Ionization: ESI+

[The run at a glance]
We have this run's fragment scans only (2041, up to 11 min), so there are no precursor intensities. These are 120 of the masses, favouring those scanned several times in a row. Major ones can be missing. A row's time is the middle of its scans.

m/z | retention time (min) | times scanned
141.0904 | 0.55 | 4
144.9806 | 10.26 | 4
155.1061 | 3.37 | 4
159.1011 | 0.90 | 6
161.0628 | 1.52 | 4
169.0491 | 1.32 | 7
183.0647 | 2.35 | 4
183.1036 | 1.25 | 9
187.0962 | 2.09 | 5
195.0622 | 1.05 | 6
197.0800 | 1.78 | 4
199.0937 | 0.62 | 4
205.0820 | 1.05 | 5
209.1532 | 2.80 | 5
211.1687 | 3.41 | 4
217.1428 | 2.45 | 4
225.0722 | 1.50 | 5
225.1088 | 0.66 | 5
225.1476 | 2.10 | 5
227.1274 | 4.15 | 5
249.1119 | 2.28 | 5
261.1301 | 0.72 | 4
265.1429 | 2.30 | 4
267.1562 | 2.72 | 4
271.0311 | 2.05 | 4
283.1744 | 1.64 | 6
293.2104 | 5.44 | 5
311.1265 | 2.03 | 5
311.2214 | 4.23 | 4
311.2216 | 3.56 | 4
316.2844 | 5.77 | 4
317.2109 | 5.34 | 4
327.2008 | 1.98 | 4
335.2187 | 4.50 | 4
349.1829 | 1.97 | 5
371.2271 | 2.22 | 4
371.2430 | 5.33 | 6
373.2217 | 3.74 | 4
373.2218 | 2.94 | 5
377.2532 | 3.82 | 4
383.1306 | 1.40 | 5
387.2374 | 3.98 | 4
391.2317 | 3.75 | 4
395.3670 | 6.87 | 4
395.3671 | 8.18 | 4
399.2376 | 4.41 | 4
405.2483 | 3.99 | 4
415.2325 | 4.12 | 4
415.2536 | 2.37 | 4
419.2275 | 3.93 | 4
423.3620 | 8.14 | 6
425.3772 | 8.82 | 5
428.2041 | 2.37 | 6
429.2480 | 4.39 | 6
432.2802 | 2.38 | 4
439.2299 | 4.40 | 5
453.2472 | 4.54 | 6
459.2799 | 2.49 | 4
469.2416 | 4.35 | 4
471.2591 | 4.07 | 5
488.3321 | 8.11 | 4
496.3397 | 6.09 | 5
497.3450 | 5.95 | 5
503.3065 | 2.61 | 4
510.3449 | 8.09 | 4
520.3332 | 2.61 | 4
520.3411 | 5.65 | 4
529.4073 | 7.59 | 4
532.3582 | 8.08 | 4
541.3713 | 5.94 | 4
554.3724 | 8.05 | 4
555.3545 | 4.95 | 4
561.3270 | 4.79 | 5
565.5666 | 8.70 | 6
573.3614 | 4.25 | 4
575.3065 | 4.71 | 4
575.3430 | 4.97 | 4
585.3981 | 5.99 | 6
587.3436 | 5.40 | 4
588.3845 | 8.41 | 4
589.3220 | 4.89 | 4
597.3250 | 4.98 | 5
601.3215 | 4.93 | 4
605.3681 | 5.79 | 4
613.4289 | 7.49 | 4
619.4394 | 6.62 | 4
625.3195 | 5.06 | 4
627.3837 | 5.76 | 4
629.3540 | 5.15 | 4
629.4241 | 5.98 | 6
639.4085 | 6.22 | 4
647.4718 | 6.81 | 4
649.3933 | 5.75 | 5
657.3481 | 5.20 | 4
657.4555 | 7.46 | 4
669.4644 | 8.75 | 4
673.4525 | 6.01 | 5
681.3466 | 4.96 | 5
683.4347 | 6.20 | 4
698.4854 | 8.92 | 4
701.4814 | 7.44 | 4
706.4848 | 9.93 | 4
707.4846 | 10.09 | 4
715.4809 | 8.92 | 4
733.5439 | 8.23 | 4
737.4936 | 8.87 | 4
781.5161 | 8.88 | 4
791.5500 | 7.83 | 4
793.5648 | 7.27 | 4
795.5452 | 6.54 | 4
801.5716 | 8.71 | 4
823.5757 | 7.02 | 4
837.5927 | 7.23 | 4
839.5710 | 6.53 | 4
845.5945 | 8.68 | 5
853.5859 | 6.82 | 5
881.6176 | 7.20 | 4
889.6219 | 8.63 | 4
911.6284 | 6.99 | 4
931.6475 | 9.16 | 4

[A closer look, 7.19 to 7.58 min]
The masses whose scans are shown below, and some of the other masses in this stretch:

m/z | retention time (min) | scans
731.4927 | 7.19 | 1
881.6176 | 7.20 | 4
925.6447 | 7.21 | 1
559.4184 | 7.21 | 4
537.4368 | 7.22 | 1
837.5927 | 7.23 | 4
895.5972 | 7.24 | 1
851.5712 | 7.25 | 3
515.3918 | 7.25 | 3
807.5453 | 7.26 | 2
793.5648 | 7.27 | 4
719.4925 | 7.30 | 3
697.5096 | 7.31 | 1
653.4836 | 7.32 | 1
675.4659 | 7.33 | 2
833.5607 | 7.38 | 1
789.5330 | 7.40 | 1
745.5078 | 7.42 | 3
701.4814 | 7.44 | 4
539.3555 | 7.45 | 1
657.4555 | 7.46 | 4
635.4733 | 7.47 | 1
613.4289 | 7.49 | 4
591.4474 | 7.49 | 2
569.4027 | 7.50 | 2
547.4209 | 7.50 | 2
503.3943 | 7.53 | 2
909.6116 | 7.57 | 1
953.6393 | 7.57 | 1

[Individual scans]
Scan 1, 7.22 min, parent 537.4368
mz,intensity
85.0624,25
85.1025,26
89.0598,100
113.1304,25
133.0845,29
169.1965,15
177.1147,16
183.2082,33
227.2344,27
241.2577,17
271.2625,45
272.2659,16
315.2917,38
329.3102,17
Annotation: Best ion formula, uncertain: C29H61O8+. Another ion of the same compound would help confirm this.

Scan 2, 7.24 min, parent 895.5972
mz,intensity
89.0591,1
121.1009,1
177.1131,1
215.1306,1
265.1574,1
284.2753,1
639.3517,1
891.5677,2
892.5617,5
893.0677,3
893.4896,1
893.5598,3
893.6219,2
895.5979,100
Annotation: Best ion formula, uncertain: C44H88NaO16+. Another ion of the same compound would help confirm this.

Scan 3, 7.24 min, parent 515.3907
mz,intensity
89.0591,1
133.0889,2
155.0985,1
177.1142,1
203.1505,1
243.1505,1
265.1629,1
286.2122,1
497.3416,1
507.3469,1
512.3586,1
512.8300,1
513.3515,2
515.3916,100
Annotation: Best ion formula, uncertain: C27H56NaO7+. This scan alone may not settle the call.

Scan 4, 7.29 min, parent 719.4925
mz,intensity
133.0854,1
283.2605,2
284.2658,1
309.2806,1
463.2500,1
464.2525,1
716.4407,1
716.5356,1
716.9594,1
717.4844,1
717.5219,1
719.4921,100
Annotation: Best ion formula, uncertain: C36H72NaO12+. This scan alone may not settle the call.

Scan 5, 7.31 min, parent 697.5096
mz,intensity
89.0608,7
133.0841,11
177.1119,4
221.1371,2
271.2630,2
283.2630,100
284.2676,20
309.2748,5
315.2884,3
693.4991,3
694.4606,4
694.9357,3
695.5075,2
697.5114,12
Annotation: Best ion formula, uncertain: C36H73O12+. Another ion of the same compound would help confirm this.
Fragment ions: 283.2630 = C18H35O2+; 697.5114 = C36H73O12+ precursor

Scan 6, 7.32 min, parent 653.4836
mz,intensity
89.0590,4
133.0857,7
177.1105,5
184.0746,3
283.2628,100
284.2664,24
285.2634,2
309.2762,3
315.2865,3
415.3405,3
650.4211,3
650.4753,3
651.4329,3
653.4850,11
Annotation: Tentatively CCCCCCCCCCCCCCCC(=O)OCCOCCOCCOCCOCCOCCOCCOCCOCCO or a related isomer (C34H68O11, [M+H]+).
Fragment ions: 133.0857 = C6H13O3+; 177.1105 = C8H17O4+; 283.2628 = C18H35O2+; 653.4850 = C34H69O11+ precursor

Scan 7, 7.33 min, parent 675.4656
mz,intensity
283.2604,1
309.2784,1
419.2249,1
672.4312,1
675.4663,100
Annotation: Comes out with scan 6, and together they fit one molecule, C34H68O11, as [M+H]+ there and [M+Na]+ here. Tentatively CCCCCCCCCCCCCCCC(=O)OCCOCCOCCOCCOCCOCCOCCOCCOCCO or a related isomer (C34H68O11, [M+Na]+). This scan alone may not settle the call.
Fragment ions: 309.2784 = C20H37O2+; 419.2249 = C18H36NaO9+; 675.4663 = C34H68NaO11+ precursor

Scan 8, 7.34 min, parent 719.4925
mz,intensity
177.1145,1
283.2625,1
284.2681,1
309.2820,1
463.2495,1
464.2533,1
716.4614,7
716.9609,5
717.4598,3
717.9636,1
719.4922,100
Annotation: Best ion formula, uncertain: C36H72NaO12+.

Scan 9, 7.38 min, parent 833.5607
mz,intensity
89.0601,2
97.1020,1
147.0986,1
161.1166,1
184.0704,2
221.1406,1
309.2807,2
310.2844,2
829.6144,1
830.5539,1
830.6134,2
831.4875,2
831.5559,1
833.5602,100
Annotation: By mass alone: 161.1166 C8H17O3+, 89.0601 C4H9O2+. Possible markers: 89.0601 (polyethylene glycol unit).

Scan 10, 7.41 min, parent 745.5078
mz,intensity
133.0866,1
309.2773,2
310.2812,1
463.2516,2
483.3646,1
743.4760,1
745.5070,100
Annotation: Best ion formula, uncertain: C38H74NaO12+.
Possible structures for C38H74O12 [M+Na]+ (probability): 22% CCCCCCCCC=CCCCCCCCC(=O)OCCOCCOCCOCCOCCOCCOCCOCCOCCOCCO (in silico); 78% not listed
Fragment ions: 309.2773 = C20H37O2+; 745.5070 = C38H74NaO12+ precursor

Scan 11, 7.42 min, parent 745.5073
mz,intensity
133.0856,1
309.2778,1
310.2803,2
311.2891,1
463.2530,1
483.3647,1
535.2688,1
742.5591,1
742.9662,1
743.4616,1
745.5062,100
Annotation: Best ion formula, uncertain: C38H74NaO12+.
Possible structures for C38H74O12 [M+Na]+ (probability): 22% CCCCCCCCC=CCCCCCCCC(=O)OCCOCCOCCOCCOCCOCCOCCOCCOCCOCCO (in silico); 78% not listed
Fragment ions: 133.0856 = C6H13O3+; 309.2778 = C20H37O2+; 463.2530 = C22H39O10+; 535.2688 = C23H44NaO12+; 745.5062 = C38H74NaO12+ precursor

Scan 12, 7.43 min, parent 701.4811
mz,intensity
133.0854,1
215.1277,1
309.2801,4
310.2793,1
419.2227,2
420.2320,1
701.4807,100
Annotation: Best ion formula, uncertain: C36H70NaO11+.

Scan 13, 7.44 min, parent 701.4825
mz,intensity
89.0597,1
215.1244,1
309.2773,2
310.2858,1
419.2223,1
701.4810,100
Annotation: Best ion formula, uncertain: C36H70NaO11+.
Possible structures for C36H70O11 [M+Na]+ (probability): 39% CCCCCCCCC=CCCCCCCCC(=O)OCCOCCOCCOCCOCCOCCOCCOCCOCCO; 61% not listed
Fragment ions: 89.0597 = C4H9O2+; 215.1244 = C9H20NaO4+; 309.2773 = C20H37O2+; 419.2223 = C18H36NaO9+; 701.4810 = C36H70NaO11+ precursor

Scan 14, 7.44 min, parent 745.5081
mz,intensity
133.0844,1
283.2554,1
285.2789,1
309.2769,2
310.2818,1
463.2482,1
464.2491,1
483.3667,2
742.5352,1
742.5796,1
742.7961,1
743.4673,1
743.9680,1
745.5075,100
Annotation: Best ion formula, uncertain: C38H74NaO12+. This scan alone may not settle the call.

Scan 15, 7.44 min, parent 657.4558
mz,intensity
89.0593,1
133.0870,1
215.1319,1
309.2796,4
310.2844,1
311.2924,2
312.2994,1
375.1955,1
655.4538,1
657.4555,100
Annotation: The ion is C34H66NaO10+. This scan alone may not settle the call.

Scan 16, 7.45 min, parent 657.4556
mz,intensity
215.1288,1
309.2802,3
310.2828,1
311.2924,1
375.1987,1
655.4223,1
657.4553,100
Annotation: Best ion formula, uncertain: C34H66NaO10+. This scan alone may not settle the call.

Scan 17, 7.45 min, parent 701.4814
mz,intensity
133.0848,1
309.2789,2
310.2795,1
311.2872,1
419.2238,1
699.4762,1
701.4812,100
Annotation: Tentatively CCCCCCCCC=CCCCCCCCC(=O)OCCOCCOCCOCCOCCOCCOCCOCCOCCO or a related isomer (C36H70O11, [M+Na]+).
Fragment ions: 133.0848 = C6H13O3+; 309.2789 = C20H37O2+

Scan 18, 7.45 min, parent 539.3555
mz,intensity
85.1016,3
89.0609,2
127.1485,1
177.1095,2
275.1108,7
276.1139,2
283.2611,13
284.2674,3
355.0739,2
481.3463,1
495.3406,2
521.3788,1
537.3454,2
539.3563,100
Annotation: Best ion formula, uncertain: C28H52NaO8+.
Possible structures for C28H52O8 [M+Na]+ (probability): 11% CCCCCCCCCCCCCCCC(=O)OCCOC(=O)CCCCC(=O)OCCOCCO (in silico); 89% not listed
Fragment ions: 85.1016 = C6H13+; 127.1485 = C9H19+; 275.1108 = C12H19O7+; 283.2611 = C18H35O2+; 481.3463 = C26H50NaO6+; 539.3563 = C28H52NaO8+ precursor

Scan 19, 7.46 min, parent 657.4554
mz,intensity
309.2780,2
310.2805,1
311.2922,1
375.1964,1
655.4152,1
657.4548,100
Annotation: Tentatively CCCCCCCCC=CCCCCCCCC(=O)OCCOCCOCCOCCOCCOCCOCCOCCO or a related isomer (C34H66O10, [M+Na]+). Class: Fatty Acyls.
Fragment ions: 309.2780 = C20H37O2+; 311.2922 = C20H39O2+; 375.1964 = C16H32NaO8+; 657.4548 = C34H66NaO10+ precursor

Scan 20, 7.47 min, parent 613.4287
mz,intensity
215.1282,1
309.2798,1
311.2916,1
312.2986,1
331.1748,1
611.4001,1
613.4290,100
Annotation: Best ion formula, uncertain: C32H62NaO9+. This scan alone may not settle the call.

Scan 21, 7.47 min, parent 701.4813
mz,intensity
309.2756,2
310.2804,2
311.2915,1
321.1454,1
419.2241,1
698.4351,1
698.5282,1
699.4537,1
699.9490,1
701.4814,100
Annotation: Best ion formula, uncertain: C36H70NaO11+. This scan alone may not settle the call.

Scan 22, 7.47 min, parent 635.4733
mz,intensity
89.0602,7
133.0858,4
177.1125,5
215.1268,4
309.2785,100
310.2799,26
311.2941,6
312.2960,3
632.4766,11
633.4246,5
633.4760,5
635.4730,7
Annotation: Comes out with scan 19, and together they fit one molecule, C34H66O10, as [M+Na]+ there and [M+H]+ here. Tentatively CCCCCCCCC=CCCCCCCCC(=O)OCCOCCOCCOCCOCCOCCOCCOCCO or a related isomer (C34H66O10, [M+H]+). Class: Fatty Acyls. This scan alone may not settle the call.
Fragment ions: 215.1268 = C11H19O4+; 309.2785 = C20H37O2+; 311.2941 = C20H39O2+; 635.4730 = C34H67O10+ precursor

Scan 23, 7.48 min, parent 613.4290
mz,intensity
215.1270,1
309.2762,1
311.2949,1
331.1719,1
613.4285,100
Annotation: Likely formula C32H62O9 ([M+Na]+, ion C32H62NaO9+). Class: Fatty Acyls.
Possible structures for C32H62O9 [M+Na]+ (probability): 20% CCCCCCCCC=CCCCCCCCC(=O)OCCOCCOCCOCCOCCOCCOCCO (in silico); 80% not listed
Fragment ions: 215.1270 = C11H19O4+; 331.1719 = C14H28NaO7+; 613.4285 = C32H62NaO9+ precursor

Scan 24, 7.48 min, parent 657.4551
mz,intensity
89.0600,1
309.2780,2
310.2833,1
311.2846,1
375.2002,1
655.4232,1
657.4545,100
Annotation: Tentatively CCCCCCCCC=CCCCCCCCC(=O)OCCOCCOCCOCCOCCOCCOCCOCCO or a related isomer (C34H66O10, [M+Na]+). Class: Fatty Acyls.
Fragment ions: 309.2780 = C20H37O2+; 375.2002 = C18H31O8+; 657.4545 = C34H66NaO10+ precursor

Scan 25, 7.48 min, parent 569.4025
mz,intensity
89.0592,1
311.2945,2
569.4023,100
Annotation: Best ion formula, uncertain: C30H58NaO8+. This scan alone may not settle the call.
Possible structures for C30H58O8 [M+Na]+ (probability): 26% CCCCCCCCC=CCCCCCCCC(=O)OCCOCCOCCOCCOCCOCCO; 74% not listed
Fragment ions: 311.2945 = C20H39O2+; 569.4023 = C30H58NaO8+ precursor

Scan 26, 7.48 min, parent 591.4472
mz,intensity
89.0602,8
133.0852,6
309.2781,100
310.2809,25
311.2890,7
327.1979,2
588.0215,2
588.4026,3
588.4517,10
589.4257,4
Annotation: Elutes with scan 23, and the two masses fit one molecule, C32H62O9, as [M+Na]+ there and [M+H]+ here. The ion is then C32H63O9+.
Possible structures for C32H62O9 [M+H]+ (probability): 18% CCCCCCCCC=CCCCCCCCC(=O)OCCOCCOCCOCCOCCOCCOCCO (in silico); 82% not listed
Fragment ions: 309.2781 = C20H37O2+

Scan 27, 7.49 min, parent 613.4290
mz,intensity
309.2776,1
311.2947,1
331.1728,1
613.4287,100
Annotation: Likely formula C32H62O9 ([M+Na]+, ion C32H62NaO9+). Class: Fatty Acyls.
Possible structures for C32H62O9 [M+Na]+ (probability): 20% CCCCCCCCC=CCCCCCCCC(=O)OCCOCCOCCOCCOCCOCCOCCO (in silico); 80% not listed
Fragment ions: 309.2776 = C20H37O2+; 613.4287 = C32H62NaO9+ precursor

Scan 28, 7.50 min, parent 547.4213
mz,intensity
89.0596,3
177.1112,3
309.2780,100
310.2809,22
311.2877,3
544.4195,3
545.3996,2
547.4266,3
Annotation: Tentatively CCCCCCCCC=CCCCCCCCC(=O)OCCOCCOCCOCCOCCOCCO or a related isomer (C30H58O8, [M+H]+). Class: Fatty Acyls.
Fragment ions: 309.2780 = C20H37O2+

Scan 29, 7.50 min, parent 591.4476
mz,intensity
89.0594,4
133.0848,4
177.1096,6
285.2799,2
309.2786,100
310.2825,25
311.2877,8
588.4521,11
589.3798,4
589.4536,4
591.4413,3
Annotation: Appears at about the same time as scan 23, and the two masses fit one molecule, C32H62O9, as [M+Na]+ there and [M+H]+ here. So this ion is probably C32H63O9+.
Possible structures for C32H62O9 [M+H]+ (probability): 18% CCCCCCCCC=CCCCCCCCC(=O)OCCOCCOCCOCCOCCOCCOCCO (in silico); 82% not listed
Fragment ions: 309.2786 = C20H37O2+; 591.4413 = C32H63O9+ precursor

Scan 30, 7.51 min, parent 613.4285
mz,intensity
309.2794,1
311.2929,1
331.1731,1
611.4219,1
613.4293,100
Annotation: Likely formula C32H62O9 ([M+Na]+, ion C32H62NaO9+). Class: Fatty Acyls.
Possible structures for C32H62O9 [M+Na]+ (probability): 22% CCCCCCCCC=CCCCCCCCC(=O)OCCOCCOCCOCCOCCOCCOCCO (in silico); 78% not listed
Fragment ions: 311.2929 = C20H39O2+; 331.1731 = C16H27O7+

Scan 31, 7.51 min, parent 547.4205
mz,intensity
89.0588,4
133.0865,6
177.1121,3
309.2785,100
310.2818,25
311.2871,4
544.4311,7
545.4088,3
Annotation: Tentatively CCCCCCCCC=CCCCCCCCC(=O)OCCOCCOCCOCCOCCOCCO or a related isomer (C30H58O8, [M+H]+). Class: Fatty Acyls.
Fragment ions: 309.2785 = C20H37O2+

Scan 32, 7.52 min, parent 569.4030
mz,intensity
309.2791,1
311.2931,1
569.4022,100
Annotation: Comes out with scan 28, and together they fit one molecule, C30H58O8, as [M+H]+ there and [M+Na]+ here. So this ion is probably C30H58NaO8+.

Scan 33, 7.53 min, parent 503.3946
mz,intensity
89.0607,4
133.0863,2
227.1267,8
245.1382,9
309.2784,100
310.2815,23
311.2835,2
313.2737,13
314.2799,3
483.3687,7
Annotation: Likely formula C28H54O7 ([M+H]+, ion C28H55O7+). Class: Fatty Acyls.
Fragment ions: 227.1267 = C12H19O4+; 245.1382 = C12H21O5+; 309.2784 = C20H37O2+; 313.2737 = C19H37O3+

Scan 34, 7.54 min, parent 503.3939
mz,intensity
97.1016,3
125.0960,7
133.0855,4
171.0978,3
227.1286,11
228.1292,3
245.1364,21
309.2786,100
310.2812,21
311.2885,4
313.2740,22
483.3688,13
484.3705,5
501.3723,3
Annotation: Likely formula C28H54O7 ([M+H]+, ion C28H55O7+). Another ion of the same compound would help confirm this.
Fragment ions: 125.0960 = C8H13O+; 245.1364 = C12H21O5+; 309.2786 = C20H37O2+

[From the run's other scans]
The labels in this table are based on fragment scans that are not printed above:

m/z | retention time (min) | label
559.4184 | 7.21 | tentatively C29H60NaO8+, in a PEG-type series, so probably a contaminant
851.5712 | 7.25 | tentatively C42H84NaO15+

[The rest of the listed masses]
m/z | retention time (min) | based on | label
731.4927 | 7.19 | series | likely an ethoxylated polymer, one of a series with steps of C2H4O
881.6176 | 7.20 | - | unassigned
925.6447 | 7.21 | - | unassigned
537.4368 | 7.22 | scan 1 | tentatively C29H61O8+
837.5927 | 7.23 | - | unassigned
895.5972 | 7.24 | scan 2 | tentatively C44H88NaO16+
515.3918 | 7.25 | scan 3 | tentatively C27H56NaO7+, in a PEG-type series, so probably a contaminant
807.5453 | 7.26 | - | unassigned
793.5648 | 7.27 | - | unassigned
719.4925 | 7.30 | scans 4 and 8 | tentatively C36H72NaO12+
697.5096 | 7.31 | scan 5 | tentatively C36H73O12+
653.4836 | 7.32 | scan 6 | tentatively CCCCCCCCCCCCCCCC(=O)OCCOCCOCCOCCOCCOCCOCCOCCOCCO or an isomer, C34H68O11 [M+H]+, usually a lab contaminant
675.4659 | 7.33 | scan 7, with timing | probably [M+Na]+ of the molecule that gives 653.4836 (C34H68O11), usually a lab contaminant
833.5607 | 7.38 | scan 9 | unassigned
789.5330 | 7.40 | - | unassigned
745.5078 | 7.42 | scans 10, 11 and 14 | tentatively C38H74NaO12+
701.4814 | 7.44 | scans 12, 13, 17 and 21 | tentatively CCCCCCCCC=CCCCCCCCC(=O)OCCOCCOCCOCCOCCOCCOCCOCCOCCO or an isomer, C36H70O11 [M+Na]+, usually a lab contaminant
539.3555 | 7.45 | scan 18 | tentatively C28H52NaO8+
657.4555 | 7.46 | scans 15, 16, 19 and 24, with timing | probably [M+Na]+ of the molecule that gives 635.4733 (C34H66O10), usually a lab contaminant
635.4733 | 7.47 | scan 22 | tentatively CCCCCCCCC=CCCCCCCCC(=O)OCCOCCOCCOCCOCCOCCOCCOCCO or an isomer, C34H66O10 [M+H]+, usually a lab contaminant
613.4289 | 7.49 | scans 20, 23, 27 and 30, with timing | probably [M+Na]+ of the molecule that gives 591.4474 (C32H62O9)
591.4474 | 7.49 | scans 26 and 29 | probably C32H62O9 [M+H]+
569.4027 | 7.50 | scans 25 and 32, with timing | probably [M+Na]+ of the molecule that gives 547.4209 (tentatively CCCCCCCCC=CCCCCCCCC(=O)OCCOCCOCCOCCOCCOCCO or an isomer), usually a lab contaminant
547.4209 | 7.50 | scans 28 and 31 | tentatively CCCCCCCCC=CCCCCCCCC(=O)OCCOCCOCCOCCOCCOCCO or an isomer, C30H58O8 [M+H]+, usually a lab contaminant
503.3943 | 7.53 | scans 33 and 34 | probably C28H54O7 [M+H]+
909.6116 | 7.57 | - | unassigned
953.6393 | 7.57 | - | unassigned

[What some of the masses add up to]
- At 7.32 min, 2 masses probably come from one molecule, tentatively CCCCCCCCCCCCCCCC(=O)OCCOCCOCCOCCOCCOCCOCCOCCOCCO or an isomer (C34H68O11), usually a lab contaminant: 653.4836 [M+H]+ and 675.4659 [M+Na]+.
- At 7.47 min, 2 masses probably come from one molecule, tentatively CCCCCCCCC=CCCCCCCCC(=O)OCCOCCOCCOCCOCCOCCOCCOCCO or an isomer (C34H66O10), usually a lab contaminant: 635.4733 [M+H]+ and 657.4555 [M+Na]+.
- At 7.49 min, 2 masses probably come from one molecule, C32H62O9: 591.4474 [M+H]+ and 613.4289 [M+Na]+.
- At 7.50 min, 2 masses probably come from one molecule, tentatively CCCCCCCCC=CCCCCCCCC(=O)OCCOCCOCCOCCOCCOCCO or an isomer (C30H58O8), usually a lab contaminant: 547.4209 [M+H]+ and 569.4027 [M+Na]+.